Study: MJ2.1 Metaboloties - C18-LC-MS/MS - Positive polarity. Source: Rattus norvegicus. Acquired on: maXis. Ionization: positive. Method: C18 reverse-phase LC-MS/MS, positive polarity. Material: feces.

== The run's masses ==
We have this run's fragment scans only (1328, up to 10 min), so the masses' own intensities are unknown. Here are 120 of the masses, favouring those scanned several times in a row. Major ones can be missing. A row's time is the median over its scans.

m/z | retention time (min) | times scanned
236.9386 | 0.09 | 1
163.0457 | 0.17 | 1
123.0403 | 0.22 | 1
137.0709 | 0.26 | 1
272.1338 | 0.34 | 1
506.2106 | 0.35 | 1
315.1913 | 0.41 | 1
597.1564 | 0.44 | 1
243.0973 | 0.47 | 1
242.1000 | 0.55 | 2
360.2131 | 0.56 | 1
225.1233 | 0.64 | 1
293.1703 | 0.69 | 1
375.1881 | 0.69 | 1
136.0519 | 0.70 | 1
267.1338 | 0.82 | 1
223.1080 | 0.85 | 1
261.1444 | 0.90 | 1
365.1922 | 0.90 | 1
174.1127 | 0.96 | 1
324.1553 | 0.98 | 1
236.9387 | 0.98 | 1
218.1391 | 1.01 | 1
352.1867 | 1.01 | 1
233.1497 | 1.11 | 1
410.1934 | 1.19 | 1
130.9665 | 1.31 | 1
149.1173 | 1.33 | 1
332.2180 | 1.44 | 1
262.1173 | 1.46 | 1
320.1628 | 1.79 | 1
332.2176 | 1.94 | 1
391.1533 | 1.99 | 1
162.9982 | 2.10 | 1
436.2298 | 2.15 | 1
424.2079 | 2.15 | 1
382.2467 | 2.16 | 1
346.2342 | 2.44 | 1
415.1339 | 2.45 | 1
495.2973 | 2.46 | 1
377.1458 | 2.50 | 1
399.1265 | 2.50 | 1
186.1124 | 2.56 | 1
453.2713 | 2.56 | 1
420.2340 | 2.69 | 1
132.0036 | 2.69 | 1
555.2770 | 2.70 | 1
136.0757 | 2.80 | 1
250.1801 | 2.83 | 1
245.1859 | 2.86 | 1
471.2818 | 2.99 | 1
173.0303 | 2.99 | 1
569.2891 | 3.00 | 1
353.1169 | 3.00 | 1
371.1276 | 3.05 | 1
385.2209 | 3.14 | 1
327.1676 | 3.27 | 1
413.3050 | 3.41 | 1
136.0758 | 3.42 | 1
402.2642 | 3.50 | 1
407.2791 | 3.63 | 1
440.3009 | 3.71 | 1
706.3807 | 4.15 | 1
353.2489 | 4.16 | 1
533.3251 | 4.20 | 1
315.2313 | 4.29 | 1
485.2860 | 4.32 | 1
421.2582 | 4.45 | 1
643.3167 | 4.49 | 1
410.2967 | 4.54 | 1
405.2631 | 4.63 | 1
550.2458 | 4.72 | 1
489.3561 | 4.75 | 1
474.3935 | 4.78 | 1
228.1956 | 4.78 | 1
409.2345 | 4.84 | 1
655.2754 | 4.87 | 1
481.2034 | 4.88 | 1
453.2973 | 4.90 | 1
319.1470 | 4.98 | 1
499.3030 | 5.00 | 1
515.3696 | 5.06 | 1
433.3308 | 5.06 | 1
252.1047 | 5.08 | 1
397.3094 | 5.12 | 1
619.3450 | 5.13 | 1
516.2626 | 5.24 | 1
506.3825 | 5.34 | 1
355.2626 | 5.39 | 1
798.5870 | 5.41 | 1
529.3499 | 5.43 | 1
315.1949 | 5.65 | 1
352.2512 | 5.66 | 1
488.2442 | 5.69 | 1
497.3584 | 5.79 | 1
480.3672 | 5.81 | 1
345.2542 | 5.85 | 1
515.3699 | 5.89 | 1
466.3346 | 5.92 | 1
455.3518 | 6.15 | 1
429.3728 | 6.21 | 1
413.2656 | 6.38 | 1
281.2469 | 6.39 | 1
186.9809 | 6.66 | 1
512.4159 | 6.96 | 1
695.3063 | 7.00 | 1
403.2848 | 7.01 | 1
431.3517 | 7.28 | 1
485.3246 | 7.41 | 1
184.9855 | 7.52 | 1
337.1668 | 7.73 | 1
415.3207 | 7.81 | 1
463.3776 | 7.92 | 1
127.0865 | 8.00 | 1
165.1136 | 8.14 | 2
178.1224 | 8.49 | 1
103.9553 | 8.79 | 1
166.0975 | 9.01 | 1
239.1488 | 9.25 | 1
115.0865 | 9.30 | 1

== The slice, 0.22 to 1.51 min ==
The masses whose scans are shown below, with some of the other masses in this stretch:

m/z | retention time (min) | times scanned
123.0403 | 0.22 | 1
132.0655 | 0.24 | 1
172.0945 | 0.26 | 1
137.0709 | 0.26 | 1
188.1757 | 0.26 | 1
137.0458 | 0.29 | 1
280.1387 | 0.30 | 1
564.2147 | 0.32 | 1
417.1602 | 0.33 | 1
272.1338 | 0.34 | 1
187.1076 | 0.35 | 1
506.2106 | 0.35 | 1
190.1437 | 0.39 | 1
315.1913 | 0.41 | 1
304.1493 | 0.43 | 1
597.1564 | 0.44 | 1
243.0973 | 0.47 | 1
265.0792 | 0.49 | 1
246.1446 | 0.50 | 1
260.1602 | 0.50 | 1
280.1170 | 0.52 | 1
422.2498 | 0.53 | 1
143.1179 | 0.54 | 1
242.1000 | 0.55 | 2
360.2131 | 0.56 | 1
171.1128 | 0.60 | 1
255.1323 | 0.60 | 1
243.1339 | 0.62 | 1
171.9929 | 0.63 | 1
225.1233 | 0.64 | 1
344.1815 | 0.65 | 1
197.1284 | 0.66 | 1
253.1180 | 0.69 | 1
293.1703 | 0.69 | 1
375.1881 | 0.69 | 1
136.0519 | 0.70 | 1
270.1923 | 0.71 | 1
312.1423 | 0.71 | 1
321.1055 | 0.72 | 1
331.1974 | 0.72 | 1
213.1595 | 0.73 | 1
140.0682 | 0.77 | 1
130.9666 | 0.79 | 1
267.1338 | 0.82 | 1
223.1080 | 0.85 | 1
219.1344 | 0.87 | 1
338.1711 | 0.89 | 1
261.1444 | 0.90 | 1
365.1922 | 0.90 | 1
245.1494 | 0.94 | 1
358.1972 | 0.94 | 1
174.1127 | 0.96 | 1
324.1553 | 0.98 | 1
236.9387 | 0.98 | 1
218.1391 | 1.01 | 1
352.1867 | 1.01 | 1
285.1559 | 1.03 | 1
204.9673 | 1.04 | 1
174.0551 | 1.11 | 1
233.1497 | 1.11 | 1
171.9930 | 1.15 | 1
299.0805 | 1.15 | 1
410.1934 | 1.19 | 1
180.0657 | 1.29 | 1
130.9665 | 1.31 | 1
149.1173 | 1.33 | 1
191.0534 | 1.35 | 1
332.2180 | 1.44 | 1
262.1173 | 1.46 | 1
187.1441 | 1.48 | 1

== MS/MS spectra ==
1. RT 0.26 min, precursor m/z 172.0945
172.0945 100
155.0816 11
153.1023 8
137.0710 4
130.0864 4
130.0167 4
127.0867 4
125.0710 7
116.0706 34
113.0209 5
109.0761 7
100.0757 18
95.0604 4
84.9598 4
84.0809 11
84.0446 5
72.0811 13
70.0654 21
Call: Ion formula probably C6H15NNaO3+. Another ion of the same compound would help confirm this.
Peaks:
- 70.0654: C4H8N+
- 72.0811: C4H10N+
- 84.0446: C4H6NO+
- 84.0809: C5H10N+
- 100.0757: C5H10NO+
- 113.0209: C3H6NaO3+
- 116.0706: C5H10NO2+
- 130.0864: C6H12NO2+
- 172.0945: C6H15NNaO3+ precursor

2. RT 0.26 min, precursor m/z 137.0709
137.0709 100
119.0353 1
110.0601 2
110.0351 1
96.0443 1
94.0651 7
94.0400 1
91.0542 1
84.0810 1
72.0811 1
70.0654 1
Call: [M]+ of C7H9N2O; best candidate, uncertain: 1-Methylnicotinamide, C[n+]1cccc(C(N)=O)c1.
Peaks:
- 70.0654: C4H8N+
- 94.0651: C6H8N+
- 96.0443: C5H6NO+
- 110.0601: C6H8NO+
- 137.0709: C7H9N2O+ precursor
Possible structures for C7H9N2O [M]+ (probability):
- 0.51 1-Methylnicotinamide, C[n+]1cccc(C(N)=O)c1
- 0.49 not listed

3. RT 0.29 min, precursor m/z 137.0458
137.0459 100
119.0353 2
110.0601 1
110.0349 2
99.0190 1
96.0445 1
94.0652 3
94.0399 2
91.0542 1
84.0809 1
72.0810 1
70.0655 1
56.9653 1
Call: Ion C5H5N4O+, likely [M+H]+ of C5H4N4O; structure open.

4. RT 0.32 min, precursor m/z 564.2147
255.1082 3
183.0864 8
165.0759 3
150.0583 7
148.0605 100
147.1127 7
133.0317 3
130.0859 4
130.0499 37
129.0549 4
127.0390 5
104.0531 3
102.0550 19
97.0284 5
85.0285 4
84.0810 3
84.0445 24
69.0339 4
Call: By mass alone: 147.1127 C6H15N2O2+, 130.0499 C5H8NO3+, 102.0550 C4H8NO2+, 84.0445 C4H6NO+. Commonly read as 84.0445 (glutamate or glutamine fragment), though other structures fit.

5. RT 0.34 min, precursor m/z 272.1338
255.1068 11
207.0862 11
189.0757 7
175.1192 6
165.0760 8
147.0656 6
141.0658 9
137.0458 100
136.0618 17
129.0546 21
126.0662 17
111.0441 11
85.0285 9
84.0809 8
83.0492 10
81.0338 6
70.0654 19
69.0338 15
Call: Ion C9H22NO8+, likely [M+NH4]+ of C9H18O8; structure open.

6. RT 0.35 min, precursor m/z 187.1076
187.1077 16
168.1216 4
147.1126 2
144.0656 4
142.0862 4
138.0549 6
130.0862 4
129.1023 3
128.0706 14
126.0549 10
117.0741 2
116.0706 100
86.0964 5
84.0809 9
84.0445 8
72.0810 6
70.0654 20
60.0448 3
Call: [M+H]+ of C8H14N2O3; probably Alanyl-proline, CC(N)C(=O)N1CCCC1C(=O)O or a near isomer. Likely class: Carboxylic acids and derivatives.
Peaks:
- 70.0654: C4H8N+
- 72.0810: C4H10N+
- 84.0445: C4H6NO+
- 84.0809: C5H10N+
- 86.0964: C5H12N+
- 116.0706: C5H10NO2+
- 126.0549: C6H8NO2+
- 128.0706: C6H10NO2+
- 130.0862: C6H12NO2+
- 138.0549: C7H8NO2+
- 187.1077: C8H15N2O3+ precursor

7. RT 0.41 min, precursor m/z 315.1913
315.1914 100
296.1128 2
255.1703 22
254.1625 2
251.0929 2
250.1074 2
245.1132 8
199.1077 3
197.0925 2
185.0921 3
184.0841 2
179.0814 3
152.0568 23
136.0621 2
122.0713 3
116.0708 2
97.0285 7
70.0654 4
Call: Mass differences fit C2H4O2 to 255.1703. By mass alone: 116.0708 C5H10NO2+, 70.0654 C4H8N+. Commonly read as 70.0654 (proline immonium), though other structures fit.

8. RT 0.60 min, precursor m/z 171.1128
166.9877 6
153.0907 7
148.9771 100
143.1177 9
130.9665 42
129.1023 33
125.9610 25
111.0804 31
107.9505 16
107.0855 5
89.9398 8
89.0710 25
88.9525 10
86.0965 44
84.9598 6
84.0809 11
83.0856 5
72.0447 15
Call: Ion C8H15N2O2+, likely [M+H]+ of C8H14N2O2; structure open.

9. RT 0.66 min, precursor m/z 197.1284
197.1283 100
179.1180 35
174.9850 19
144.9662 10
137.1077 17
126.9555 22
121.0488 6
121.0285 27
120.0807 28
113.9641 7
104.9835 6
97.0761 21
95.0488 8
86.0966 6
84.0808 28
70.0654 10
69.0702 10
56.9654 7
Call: The ion is C10H17N2O2+.
Peaks:
- 69.0702: C5H9+
- 70.0654: C4H8N+
- 84.0808: C5H10N+
- 86.0966: C5H12N+
- 95.0488: C6H7O+
- 97.0761: C5H9N2+
- 120.0807: C8H10N+
- 137.1077: C8H13N2+
- 179.1180: C10H15N2O+
- 197.1283: C10H17N2O2+ precursor

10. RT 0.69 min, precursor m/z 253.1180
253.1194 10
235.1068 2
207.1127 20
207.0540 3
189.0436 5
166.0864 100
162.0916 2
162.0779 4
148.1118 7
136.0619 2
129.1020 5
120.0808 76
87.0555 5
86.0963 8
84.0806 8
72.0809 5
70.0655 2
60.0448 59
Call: Putatively Ser-phe (C12H16N2O4, [M+H]+): NC(CO)C(=O)NC(Cc1ccccc1)C(=O)O.
Peaks:
- 60.0448: C2H6NO+
- 70.0655: C4H8N+
- 72.0809: C4H10N+
- 84.0806: C5H10N+
- 86.0963: C5H12N+
- 87.0555: C3H7N2O+
- 120.0808: C8H10N+ phenylalanine immonium
- 129.1020: C6H13N2O+
- 162.0916: C10H12NO+
- 166.0864: C9H12NO2+
- 207.1127: C11H15N2O2+
- 235.1068: C12H15N2O3+
- 253.1194: C12H17N2O4+ precursor

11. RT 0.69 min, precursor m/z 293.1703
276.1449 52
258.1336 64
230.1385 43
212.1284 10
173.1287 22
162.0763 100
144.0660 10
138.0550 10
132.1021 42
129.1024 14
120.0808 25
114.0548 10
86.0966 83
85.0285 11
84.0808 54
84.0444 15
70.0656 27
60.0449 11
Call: The ion is C12H25N2O6+.
Peaks:
- 60.0449: C2H6NO+
- 70.0656: C4H8N+
- 84.0444: C4H6NO+
- 84.0808: C5H10N+
- 85.0285: C4H5O2+
- 86.0966: C5H12N+
- 114.0548: C5H8NO2+
- 120.0808: C8H10N+
- 129.1024: C6H13N2O+
- 132.1021: C6H14NO2+
- 138.0550: C7H8NO2+
- 144.0660: C6H10NO3+
- 162.0763: C6H12NO4+
- 173.1287: C8H17N2O2+
- 212.1284: C11H18NO3+
- 230.1385: C11H20NO4+
- 258.1336: C12H20NO5+
- 276.1449: C12H22NO6+

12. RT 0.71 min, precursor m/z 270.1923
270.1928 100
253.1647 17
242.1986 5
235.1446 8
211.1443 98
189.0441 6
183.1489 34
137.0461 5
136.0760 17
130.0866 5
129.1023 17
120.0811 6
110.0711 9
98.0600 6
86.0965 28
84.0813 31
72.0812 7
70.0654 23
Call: Ion C12H24N5O2+, likely [M+H]+ of C12H23N5O2; structure open. Likely class: Carboxylic acids and derivatives.
Peaks:
- 70.0654: C4H8N+
- 72.0812: C4H10N+
- 84.0813: C5H10N+
- 86.0965: C5H12N+
- 98.0600: C5H8NO+
- 110.0711: C5H8N3+
- 120.0811: C8H10N+
- 129.1023: C6H13N2O+
- 130.0866: C6H12NO2+
- 136.0760: C8H10NO+
- 137.0461: C5H5N4O+
- 183.1489: C10H19N2O+
- 211.1443: C11H19N2O2+
- 242.1986: C11H24N5O+
- 253.1647: C12H21N4O2+
- 270.1928: C12H24N5O2+ precursor
Possible structures for C12H23N5O2 [M+H]+ (probability):
- 0.19 cyclo(L-Leu-Arg), CC(C)CC1NC(=O)C(CCCNC(=N)N)NC1=O
- 0.07 CCC(C)C1NC(=O)C(CCCNC(=N)N)NC1=O (in silico)
- 0.74 not listed

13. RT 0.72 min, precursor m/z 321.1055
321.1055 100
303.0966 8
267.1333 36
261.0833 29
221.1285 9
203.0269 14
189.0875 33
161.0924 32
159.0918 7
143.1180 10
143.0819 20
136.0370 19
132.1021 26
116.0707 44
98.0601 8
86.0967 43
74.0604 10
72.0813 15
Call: The ion is C13H18N2NaO6+. Another ion of the same compound would help confirm this.
Peaks:
- 72.0813: C4H10N+
- 74.0604: C3H8NO+
- 86.0967: C5H12N+
- 98.0601: C5H8NO+
- 116.0707: C5H10NO2+
- 132.1021: C6H14NO2+
- 136.0370: C5H7NNaO2+
- 143.0819: C6H11N2O2+
- 143.1180: C7H15N2O+
- 159.0918: C10H11N2+
- 161.0924: C6H13N2O3+
- 189.0875: C7H13N2O4+
- 203.0269: C4H8N2NaO6+
- 261.0833: C11H14N2NaO4+
- 303.0966: C13H16N2NaO5+
- 321.1055: C13H18N2NaO6+ precursor

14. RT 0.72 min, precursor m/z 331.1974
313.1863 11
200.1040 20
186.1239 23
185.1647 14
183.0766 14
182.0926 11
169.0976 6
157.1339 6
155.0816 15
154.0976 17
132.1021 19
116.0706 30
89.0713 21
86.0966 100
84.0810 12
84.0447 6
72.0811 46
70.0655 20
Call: Ion C14H27N4O5+, likely [M+H]+ of C14H26N4O5; structure open.
Peaks:
- 70.0655: C4H8N+
- 72.0811: C4H10N+
- 84.0447: C4H6NO+
- 84.0810: C5H10N+
- 86.0966: C5H12N+
- 89.0713: C3H9N2O+
- 116.0706: C5H10NO2+
- 132.1021: C6H14NO2+
- 154.0976: C7H12N3O+
- 155.0816: C7H11N2O2+
- 157.1339: C8H17N2O+
- 169.0976: C8H13N2O2+
- 182.0926: C8H12N3O2+
- 183.0766: C8H11N2O3+
- 185.1647: C10H21N2O+
- 186.1239: C8H16N3O2+
- 200.1040: C8H14N3O3+
- 313.1863: C14H25N4O4+

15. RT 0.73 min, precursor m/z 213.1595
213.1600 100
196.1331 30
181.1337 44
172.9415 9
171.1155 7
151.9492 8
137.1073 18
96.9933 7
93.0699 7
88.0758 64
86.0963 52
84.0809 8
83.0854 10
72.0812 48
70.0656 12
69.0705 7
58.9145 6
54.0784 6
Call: The ion is C11H21N2O2+.
Peaks:
- 69.0705: C5H9+
- 70.0656: C4H8N+
- 72.0812: C4H10N+
- 83.0854: C6H11+
- 84.0809: C5H10N+
- 86.0963: C5H12N+
- 88.0758: C4H10NO+
- 93.0699: C7H9+
- 137.1073: C8H13N2+
- 181.1337: C10H17N2O+
- 196.1331: C11H18NO2+
- 213.1600: C11H21N2O2+ precursor

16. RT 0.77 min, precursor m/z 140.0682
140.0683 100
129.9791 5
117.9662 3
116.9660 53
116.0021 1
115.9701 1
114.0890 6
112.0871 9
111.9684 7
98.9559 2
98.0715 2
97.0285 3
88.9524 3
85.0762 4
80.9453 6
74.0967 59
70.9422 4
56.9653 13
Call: No annotation.

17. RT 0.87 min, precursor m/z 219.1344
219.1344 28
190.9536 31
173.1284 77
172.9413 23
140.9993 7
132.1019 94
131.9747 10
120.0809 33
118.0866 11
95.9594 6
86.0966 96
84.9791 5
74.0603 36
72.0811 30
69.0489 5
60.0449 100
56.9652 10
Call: Tentatively Serylleucine, CC(C)CC(NC(=O)C(N)CO)C(=O)O or a related isomer (C9H18N2O4, [M+H]+).
Peaks:
- 60.0449: C2H6NO+
- 72.0811: C4H10N+
- 74.0603: C3H8NO+
- 86.0966: C5H12N+
- 118.0866: C5H12NO2+
- 120.0809: C8H10N+
- 132.1019: C6H14NO2+
- 173.1284: C8H17N2O2+
- 219.1344: C9H19N2O4+ precursor

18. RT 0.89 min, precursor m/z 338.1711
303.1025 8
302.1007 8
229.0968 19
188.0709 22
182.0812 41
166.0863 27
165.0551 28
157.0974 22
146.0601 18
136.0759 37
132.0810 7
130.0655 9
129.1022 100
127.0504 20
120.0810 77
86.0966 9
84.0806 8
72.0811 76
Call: Tentatively Val-Gly-Tyr, CC(C)C(N)C(=O)NCC(=O)NC(Cc1ccc(O)cc1)C(=O)O or a related isomer (C16H23N3O5, [M+H]+).
Peaks:
- 72.0811: C4H10N+
- 84.0806: C5H10N+
- 86.0966: C5H12N+
- 120.0810: C8H10N+
- 127.0504: C5H7N2O2+
- 129.1022: C6H13N2O+
- 130.0655: C9H8N+
- 132.0810: C9H10N+
- 136.0759: C8H10NO+
- 146.0601: C9H8NO+
- 157.0974: C7H13N2O2+
- 165.0551: C9H9O3+
- 166.0863: C9H12NO2+
- 182.0812: C9H12NO3+
- 188.0709: C11H10NO2+
- 229.0968: C13H13N2O2+
Possible structures for C16H23N3O5 [M+H]+ (probability):
- 0.34 Val-Gly-Tyr, CC(C)C(N)C(=O)NCC(=O)NC(Cc1ccc(O)cc1)C(=O)O
- 0.08 Gly-Val-Tyr, CC(C)C(NC(=O)CN)C(=O)NC(Cc1ccc(O)cc1)C(=O)O
- 0.58 not listed

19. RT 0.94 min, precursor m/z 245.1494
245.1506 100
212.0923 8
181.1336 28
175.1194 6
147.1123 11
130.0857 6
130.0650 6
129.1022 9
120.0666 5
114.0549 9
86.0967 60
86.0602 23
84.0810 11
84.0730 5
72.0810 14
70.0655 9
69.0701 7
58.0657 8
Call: Ion C11H21N2O4+, likely [M+H]+ of C11H20N2O4; structure open. Likely class: Carboxylic acids and derivatives.
Peaks:
- 58.0657: C3H8N+
- 69.0701: C5H9+
- 70.0655: C4H8N+
- 72.0810: C4H10N+
- 84.0810: C5H10N+
- 86.0602: C4H8NO+
- 86.0967: C5H12N+
- 114.0549: C5H8NO2+
- 120.0666: C4H10NO3+
- 129.1022: C6H13N2O+
- 130.0650: C9H8N+
- 130.0857: C6H12NO2+
- 147.1123: C6H15N2O2+
- 181.1336: C10H17N2O+
- 245.1506: C11H21N2O4+ precursor
Possible structures for C11H20N2O4 [M+H]+ (probability):
- 0.15 isoleucyl-hydroxyproline, CCC(C)C(N)C(=O)N1CC(O)CC1C(=O)O
- 0.04 CC(C)CC(N)C(=O)N1CC(O)CC1C(=O)O
- 0.81 not listed

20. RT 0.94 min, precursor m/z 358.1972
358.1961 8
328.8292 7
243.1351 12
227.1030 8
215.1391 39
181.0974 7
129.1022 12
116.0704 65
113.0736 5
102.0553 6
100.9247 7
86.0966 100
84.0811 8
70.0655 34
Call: Tentatively Ile-Glu-Pro, CCC(C)C(N)C(=O)NC(CCC(=O)O)C(=O)N1CCCC1C(=O)O or a related isomer (C16H27N3O6, [M+H]+).
Peaks:
- 70.0655: C4H8N+
- 84.0811: C5H10N+
- 86.0966: C5H12N+
- 102.0553: C4H8NO2+
- 116.0704: C5H10NO2+
- 129.1022: C6H13N2O+
- 181.0974: C9H13N2O2+
- 215.1391: C10H19N2O3+
- 227.1030: C10H15N2O4+
- 243.1351: C11H19N2O4+
- 358.1961: C16H28N3O6+ precursor
Possible structures for C16H27N3O6 [M+H]+ (probability):
- 0.26 Ile-Glu-Pro, CCC(C)C(N)C(=O)NC(CCC(=O)O)C(=O)N1CCCC1C(=O)O
- 0.08 Leu-Glu-Pro, CC(C)CC(N)C(=O)NC(CCC(=O)O)C(=O)N1CCCC1C(=O)O
- 0.66 not listed

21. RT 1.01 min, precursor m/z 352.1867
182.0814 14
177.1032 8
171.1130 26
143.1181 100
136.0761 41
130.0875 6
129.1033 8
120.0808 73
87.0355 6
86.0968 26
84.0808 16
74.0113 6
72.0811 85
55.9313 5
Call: Tentatively Ala-Val-Tyr, CC(N)C(=O)NC(C(=O)NC(Cc1ccc(O)cc1)C(=O)O)C(C)C or a related isomer (C17H25N3O5, [M+H]+).
Peaks:
- 72.0811: C4H10N+
- 84.0808: C5H10N+
- 86.0968: C5H12N+
- 120.0808: C8H10N+
- 129.1033: C6H13N2O+
- 136.0761: C8H10NO+
- 143.1181: C7H15N2O+
- 171.1130: C8H15N2O2+
- 177.1032: C10H13N2O+
- 182.0814: C9H12NO3+

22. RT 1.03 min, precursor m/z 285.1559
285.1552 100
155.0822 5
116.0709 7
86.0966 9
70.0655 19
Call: Ion formula probably C12H21N4O4+. This scan alone may not settle the call.
Peaks:
- 70.0655: C4H8N+
- 86.0966: C5H12N+
- 116.0709: C5H10NO2+
- 155.0822: C7H11N2O2+
- 285.1552: C12H21N4O4+ precursor

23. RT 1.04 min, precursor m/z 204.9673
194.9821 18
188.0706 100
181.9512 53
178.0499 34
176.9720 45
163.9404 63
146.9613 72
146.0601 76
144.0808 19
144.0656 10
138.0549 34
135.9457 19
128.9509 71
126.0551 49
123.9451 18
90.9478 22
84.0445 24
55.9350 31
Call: Reads as inorganic or metal-containing ion.

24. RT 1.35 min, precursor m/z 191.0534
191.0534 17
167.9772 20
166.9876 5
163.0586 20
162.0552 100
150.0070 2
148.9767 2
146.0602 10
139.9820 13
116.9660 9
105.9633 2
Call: [M+H]+ of C10H7NO3, probably Kynurenic acid, O=C(O)c1cc(=O)c2ccccc2[nH]1. The selected precursor is its M+1 isotope peak.

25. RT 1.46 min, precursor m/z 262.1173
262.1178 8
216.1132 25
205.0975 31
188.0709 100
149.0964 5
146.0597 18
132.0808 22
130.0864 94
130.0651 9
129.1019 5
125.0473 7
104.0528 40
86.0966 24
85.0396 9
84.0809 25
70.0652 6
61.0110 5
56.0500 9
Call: [M+H]+ of C13H15N3O3; probably Glycyl-tryptophan, NCC(=O)NC(Cc1c[nH]c2ccccc12)C(=O)O or a near isomer. Likely class: Carboxylic acids and derivatives.
Peaks:
- 56.0500: C3H6N+
- 70.0652: C4H8N+
- 84.0809: C5H10N+
- 85.0396: C3H5N2O+
- 86.0966: C5H12N+
- 130.0651: C9H8N+
- 130.0864: C6H12NO2+
- 132.0808: C9H10N+
- 146.0597: C9H8NO+
- 149.0964: C10H13O+
- 188.0709: C11H10NO2+
- 205.0975: C11H13N2O2+
- 216.1132: C12H14N3O+
- 262.1178: C13H16N3O3+ precursor

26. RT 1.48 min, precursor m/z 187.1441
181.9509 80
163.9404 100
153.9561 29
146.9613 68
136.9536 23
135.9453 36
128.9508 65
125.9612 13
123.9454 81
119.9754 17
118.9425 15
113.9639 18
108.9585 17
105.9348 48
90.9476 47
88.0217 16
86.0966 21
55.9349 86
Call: Reads as inorganic or metal-containing ion.

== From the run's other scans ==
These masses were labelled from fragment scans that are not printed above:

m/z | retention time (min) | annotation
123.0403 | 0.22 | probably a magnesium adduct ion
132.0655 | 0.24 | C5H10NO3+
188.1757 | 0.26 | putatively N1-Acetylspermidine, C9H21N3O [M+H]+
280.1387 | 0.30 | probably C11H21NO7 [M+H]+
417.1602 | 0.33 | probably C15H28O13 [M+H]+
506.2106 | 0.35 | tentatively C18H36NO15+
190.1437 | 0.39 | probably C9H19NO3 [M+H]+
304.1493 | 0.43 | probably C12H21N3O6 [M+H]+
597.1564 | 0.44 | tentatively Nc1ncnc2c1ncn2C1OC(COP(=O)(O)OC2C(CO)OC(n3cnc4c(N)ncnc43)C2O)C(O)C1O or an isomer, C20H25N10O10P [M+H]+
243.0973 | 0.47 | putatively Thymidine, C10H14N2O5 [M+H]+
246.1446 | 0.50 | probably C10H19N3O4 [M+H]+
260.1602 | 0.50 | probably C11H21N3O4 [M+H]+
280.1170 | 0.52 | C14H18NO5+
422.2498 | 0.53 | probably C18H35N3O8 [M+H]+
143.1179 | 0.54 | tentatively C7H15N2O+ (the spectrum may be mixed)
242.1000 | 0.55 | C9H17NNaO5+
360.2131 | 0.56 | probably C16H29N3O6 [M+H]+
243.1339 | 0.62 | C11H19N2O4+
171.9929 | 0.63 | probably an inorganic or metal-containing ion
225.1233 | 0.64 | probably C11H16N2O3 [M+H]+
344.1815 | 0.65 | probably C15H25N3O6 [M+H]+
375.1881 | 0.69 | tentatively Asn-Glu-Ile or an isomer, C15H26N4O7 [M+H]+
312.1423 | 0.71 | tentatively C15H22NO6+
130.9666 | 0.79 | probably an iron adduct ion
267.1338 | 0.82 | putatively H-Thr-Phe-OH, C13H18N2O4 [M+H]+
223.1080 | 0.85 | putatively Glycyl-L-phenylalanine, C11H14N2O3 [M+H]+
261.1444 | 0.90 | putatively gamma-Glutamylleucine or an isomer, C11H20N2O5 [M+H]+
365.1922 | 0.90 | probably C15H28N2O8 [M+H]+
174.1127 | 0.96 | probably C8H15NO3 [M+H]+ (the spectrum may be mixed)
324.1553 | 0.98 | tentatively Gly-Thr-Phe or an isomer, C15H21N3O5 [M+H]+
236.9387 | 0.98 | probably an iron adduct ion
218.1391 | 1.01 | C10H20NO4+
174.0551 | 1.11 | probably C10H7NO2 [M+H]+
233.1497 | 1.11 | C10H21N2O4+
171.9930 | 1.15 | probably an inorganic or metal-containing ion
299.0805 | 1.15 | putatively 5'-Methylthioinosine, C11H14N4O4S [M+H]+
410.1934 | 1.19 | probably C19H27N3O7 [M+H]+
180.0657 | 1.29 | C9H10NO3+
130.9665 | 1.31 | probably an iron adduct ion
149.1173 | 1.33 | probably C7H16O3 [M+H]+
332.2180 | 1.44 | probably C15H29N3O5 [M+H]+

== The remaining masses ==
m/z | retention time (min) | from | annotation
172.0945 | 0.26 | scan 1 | tentatively C6H15NNaO3+
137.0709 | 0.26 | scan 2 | tentatively 1-Methylnicotinamide, C7H9N2O [M]+
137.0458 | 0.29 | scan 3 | probably C5H4N4O [M+H]+
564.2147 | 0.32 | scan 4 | no label
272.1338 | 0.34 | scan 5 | probably C9H18O8 [M+NH4]+
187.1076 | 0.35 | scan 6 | likely Alanyl-proline or an isomer, C8H14N2O3 [M+H]+
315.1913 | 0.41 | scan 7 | no label
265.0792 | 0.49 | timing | probably [M+Na]+ of the molecule that gives 243.0973 (putatively Thymidine)
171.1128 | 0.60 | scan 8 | probably C8H14N2O2 [M+H]+
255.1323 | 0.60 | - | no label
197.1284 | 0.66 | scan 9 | C10H17N2O2+
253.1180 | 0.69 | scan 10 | putatively Ser-phe, C12H16N2O4 [M+H]+
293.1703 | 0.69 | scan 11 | C12H25N2O6+
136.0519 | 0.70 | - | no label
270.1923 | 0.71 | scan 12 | probably C12H23N5O2 [M+H]+
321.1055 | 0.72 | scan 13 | probably C13H18N2NaO6+
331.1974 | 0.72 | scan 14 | probably C14H26N4O5 [M+H]+
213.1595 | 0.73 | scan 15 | C11H21N2O2+
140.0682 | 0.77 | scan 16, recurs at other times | no label (perhaps background, or a peak's tail)
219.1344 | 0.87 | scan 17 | tentatively Serylleucine or an isomer, C9H18N2O4 [M+H]+
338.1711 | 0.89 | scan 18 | tentatively Val-Gly-Tyr or an isomer, C16H23N3O5 [M+H]+
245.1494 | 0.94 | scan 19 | probably C11H20N2O4 [M+H]+
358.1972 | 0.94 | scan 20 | tentatively Ile-Glu-Pro or an isomer, C16H27N3O6 [M+H]+
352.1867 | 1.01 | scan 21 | tentatively Ala-Val-Tyr or an isomer, C17H25N3O5 [M+H]+
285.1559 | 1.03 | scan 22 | tentatively C12H21N4O4+
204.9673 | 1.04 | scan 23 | probably an inorganic or metal-containing ion
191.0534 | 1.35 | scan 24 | perhaps an isotope peak of C10H8NO3+
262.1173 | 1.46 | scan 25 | likely Glycyl-tryptophan or an isomer, C13H15N3O3 [M+H]+
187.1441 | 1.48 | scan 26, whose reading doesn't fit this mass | no label

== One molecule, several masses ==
- At 0.47 min, 2 masses probably come from one molecule, putatively Thymidine (C10H14N2O5): 243.0973 [M+H]+ and 265.0792 [M+Na]+.